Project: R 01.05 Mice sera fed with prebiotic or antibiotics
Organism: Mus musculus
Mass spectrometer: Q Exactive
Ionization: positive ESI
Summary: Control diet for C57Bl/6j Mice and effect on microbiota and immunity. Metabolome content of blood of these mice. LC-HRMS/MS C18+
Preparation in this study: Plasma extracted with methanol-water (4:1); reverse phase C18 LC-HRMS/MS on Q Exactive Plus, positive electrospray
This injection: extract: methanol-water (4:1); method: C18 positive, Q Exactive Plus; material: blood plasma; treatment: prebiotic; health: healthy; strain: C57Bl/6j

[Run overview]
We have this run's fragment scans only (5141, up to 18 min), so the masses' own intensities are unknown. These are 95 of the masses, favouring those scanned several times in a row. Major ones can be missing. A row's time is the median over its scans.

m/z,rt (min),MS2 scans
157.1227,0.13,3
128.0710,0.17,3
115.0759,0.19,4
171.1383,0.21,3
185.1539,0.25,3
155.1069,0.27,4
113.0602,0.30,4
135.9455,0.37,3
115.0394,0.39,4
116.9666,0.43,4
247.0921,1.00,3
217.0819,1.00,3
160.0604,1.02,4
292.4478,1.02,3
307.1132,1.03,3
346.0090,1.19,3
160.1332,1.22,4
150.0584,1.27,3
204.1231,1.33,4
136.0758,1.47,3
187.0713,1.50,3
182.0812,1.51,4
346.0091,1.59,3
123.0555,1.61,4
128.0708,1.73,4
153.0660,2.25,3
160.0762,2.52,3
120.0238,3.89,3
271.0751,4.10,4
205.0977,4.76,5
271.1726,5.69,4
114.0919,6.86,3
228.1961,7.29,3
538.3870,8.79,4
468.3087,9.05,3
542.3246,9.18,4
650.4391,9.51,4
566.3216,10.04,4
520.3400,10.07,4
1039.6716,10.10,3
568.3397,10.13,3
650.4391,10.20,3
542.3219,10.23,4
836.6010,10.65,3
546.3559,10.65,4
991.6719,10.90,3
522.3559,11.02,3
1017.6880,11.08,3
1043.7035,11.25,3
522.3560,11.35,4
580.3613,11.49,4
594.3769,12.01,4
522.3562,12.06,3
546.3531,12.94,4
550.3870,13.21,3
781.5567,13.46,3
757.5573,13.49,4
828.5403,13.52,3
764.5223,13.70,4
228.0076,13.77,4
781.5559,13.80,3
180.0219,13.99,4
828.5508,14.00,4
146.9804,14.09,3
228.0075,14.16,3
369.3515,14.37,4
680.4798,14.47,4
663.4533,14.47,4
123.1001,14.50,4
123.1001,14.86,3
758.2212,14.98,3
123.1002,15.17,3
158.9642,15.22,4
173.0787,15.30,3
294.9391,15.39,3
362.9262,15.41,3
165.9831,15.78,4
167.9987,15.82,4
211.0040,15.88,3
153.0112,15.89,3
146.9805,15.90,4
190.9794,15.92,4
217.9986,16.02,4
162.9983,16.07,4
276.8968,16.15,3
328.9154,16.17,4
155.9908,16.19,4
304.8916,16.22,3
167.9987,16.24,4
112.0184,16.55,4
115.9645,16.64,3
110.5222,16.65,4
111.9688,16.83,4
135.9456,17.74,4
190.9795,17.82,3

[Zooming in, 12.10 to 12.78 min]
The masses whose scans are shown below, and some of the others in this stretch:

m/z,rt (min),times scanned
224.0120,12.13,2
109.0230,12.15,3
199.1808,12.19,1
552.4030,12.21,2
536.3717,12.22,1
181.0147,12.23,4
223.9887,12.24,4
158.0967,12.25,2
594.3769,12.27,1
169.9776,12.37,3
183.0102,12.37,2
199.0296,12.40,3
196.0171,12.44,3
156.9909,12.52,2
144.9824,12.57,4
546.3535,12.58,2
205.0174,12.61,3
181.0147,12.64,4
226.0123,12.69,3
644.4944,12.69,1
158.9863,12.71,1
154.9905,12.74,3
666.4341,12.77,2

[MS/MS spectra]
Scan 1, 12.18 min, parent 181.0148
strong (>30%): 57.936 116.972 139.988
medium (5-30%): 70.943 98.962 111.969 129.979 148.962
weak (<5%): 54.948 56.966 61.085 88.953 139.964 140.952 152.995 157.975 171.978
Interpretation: Reads as inorganic or metal-containing ion.

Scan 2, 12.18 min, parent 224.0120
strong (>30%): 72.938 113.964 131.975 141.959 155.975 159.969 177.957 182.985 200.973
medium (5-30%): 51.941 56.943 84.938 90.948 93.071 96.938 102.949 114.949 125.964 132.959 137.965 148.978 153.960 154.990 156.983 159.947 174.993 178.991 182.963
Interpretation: Reads as inorganic or metal-containing ion.

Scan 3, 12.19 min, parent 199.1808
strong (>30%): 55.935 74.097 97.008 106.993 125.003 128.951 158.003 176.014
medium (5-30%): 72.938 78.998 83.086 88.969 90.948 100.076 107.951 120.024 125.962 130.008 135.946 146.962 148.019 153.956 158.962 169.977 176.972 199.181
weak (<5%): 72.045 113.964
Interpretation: Tentative composition C11H23N2O+. The call may need more than this one scan. Much of the strong signal is not assigned to this ion.

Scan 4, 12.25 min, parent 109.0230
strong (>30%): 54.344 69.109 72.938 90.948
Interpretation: Reads as inorganic or metal-containing ion. This scan alone may not settle the call.

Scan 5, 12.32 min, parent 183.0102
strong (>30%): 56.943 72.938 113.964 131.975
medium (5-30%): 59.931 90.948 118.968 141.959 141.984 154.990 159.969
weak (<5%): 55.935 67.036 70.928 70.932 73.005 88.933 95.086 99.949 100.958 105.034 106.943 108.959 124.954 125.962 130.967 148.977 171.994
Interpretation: Reads as inorganic or metal-containing ion.

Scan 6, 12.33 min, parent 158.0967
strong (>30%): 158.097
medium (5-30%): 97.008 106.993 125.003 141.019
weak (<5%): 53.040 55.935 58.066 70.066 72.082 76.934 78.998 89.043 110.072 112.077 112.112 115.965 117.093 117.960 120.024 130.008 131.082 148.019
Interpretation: Tentative composition C11H12N+. Possibly formed in the source.

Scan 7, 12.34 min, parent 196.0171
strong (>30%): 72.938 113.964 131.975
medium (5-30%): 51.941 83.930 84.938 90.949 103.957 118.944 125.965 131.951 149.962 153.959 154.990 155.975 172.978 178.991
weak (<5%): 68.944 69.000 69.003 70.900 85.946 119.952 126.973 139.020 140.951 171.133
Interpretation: Reads as inorganic or metal-containing ion.

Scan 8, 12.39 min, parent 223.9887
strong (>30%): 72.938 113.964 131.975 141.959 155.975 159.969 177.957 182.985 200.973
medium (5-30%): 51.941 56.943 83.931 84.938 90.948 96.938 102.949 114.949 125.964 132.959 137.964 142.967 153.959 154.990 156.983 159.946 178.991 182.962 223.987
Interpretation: Reads as inorganic or metal-containing ion.

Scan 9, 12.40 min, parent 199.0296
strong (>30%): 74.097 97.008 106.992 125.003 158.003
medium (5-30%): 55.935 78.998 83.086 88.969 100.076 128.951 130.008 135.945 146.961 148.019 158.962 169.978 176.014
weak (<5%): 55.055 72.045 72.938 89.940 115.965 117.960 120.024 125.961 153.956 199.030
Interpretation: No confident formula. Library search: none.

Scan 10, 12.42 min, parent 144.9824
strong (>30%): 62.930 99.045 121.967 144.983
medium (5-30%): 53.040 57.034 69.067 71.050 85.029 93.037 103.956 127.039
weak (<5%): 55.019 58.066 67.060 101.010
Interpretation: Reads as inorganic or metal-containing ion. This scan alone may not settle the call.

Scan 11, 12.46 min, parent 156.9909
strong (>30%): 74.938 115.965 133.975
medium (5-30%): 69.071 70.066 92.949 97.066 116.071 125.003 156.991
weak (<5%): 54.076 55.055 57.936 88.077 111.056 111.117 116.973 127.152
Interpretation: Reads as inorganic or metal-containing ion.

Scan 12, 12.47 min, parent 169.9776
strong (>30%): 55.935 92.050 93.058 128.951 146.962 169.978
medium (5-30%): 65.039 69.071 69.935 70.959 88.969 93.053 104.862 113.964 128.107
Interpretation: Reads as inorganic or metal-containing ion.

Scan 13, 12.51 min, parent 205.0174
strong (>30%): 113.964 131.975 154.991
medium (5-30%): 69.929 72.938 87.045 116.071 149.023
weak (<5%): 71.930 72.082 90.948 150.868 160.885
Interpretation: Reads as inorganic or metal-containing ion.

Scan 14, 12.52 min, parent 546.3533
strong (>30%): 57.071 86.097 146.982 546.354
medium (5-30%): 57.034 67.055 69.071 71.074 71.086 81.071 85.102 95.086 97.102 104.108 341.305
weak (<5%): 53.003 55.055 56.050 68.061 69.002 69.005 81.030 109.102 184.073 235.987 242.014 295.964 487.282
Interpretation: Ion C26H54NNaO7P+, likely [M+Na]+ of C26H54NO7P; structure open. Class: Glycerophospholipids.
Peak formulas, by exact mass: 546.354 = C26H54NNaO7P+ precursor; 487.282 = C23H45NaO7P+; 146.982 = C2H5NaO4P+; 109.102 = C8H13+; 104.108 = C5H14NO+; 97.102 = C7H13+; 95.086 = C7H11+; 86.097 = C5H12N+; 85.102 = C6H13+; 81.071 = C6H9+; 71.086 = C5H11+; 69.071 = C5H9+; 67.055 = C5H7+; 57.071 = C4H9+; 57.034 = C3H5O+; 56.050 = C3H6N+; 55.055 = C4H7+; 53.003 = C3HO+

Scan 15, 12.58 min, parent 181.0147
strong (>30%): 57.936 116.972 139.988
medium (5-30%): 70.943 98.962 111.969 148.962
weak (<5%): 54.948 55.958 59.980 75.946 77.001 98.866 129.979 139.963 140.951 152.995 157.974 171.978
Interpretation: Reads as inorganic or metal-containing ion.

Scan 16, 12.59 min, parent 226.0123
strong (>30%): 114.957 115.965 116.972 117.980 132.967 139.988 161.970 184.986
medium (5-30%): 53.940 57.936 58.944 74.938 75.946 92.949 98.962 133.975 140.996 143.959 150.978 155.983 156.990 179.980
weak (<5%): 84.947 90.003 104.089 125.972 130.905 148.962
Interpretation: Reads as inorganic or metal-containing ion.

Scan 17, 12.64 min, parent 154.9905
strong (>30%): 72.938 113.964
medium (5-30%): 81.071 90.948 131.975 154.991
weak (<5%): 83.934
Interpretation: Reads as inorganic or metal-containing ion.

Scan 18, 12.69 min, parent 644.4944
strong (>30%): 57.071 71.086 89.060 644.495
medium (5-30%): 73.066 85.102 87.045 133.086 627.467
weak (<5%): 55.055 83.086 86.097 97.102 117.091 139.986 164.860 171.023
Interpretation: Tentatively CCCCCCCCCCCCOCCOCCOCCOCCOCCOCCOCCOCCOCCOCCO or a related isomer (C32H66O11, [M+NH4]+).
Peak formulas, by exact mass: 644.495 = C32H70NO11+ precursor; 133.086 = C6H13O3+; 89.060 = C4H9O2+; 87.045 = C4H7O2+; 85.102 = C6H13+; 73.066 = C4H9O+; 71.086 = C5H11+; 57.071 = C4H9+; 55.055 = C4H7+

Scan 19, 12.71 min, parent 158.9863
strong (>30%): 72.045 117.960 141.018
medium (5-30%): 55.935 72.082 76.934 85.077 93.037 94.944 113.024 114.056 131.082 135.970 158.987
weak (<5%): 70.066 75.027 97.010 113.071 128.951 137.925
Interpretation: No confident formula. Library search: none.

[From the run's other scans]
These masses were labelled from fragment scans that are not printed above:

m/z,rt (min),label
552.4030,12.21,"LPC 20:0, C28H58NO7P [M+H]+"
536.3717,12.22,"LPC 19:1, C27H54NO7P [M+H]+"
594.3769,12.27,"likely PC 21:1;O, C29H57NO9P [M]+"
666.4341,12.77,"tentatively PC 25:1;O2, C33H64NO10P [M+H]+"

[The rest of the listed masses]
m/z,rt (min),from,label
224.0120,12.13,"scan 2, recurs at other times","probably an inorganic or metal-containing ion (perhaps background, or a peak's tail)"
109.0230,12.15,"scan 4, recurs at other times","probably an inorganic or metal-containing ion (perhaps background, or a peak's tail)"
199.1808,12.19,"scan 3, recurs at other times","tentatively C11H23N2O+ (the spectrum may be mixed) (perhaps background, or a peak's tail)"
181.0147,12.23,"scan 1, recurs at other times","probably an inorganic or metal-containing ion (perhaps background, or a peak's tail)"
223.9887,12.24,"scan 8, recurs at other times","probably an inorganic or metal-containing ion (perhaps background, or a peak's tail)"
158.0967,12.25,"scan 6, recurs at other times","tentatively C11H12N+ (perhaps background, or a peak's tail)"
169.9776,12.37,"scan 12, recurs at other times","probably an inorganic or metal-containing ion (perhaps background, or a peak's tail)"
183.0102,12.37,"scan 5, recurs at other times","probably an inorganic or metal-containing ion (perhaps background, or a peak's tail)"
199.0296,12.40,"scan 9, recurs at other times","unassigned (perhaps background, or a peak's tail)"
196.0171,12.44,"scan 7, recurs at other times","probably an inorganic or metal-containing ion (perhaps background, or a peak's tail)"
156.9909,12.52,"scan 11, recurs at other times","probably an inorganic or metal-containing ion (perhaps background, or a peak's tail)"
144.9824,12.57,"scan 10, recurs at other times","probably an inorganic or metal-containing ion (perhaps background, or a peak's tail)"
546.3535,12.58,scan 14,probably C26H54NO7P [M+Na]+
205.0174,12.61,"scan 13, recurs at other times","probably an inorganic or metal-containing ion (perhaps background, or a peak's tail)"
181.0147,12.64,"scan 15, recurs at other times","probably an inorganic or metal-containing ion (perhaps background, or a peak's tail)"
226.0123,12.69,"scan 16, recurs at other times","probably an inorganic or metal-containing ion (perhaps background, or a peak's tail)"
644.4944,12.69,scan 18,"tentatively CCCCCCCCCCCCOCCOCCOCCOCCOCCOCCOCCOCCOCCOCCO or an isomer, C32H66O11 [M+NH4]+, usually a lab contaminant"
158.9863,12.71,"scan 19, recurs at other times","unassigned (perhaps background, or a peak's tail)"
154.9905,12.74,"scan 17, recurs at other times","probably an inorganic or metal-containing ion (perhaps background, or a peak's tail)"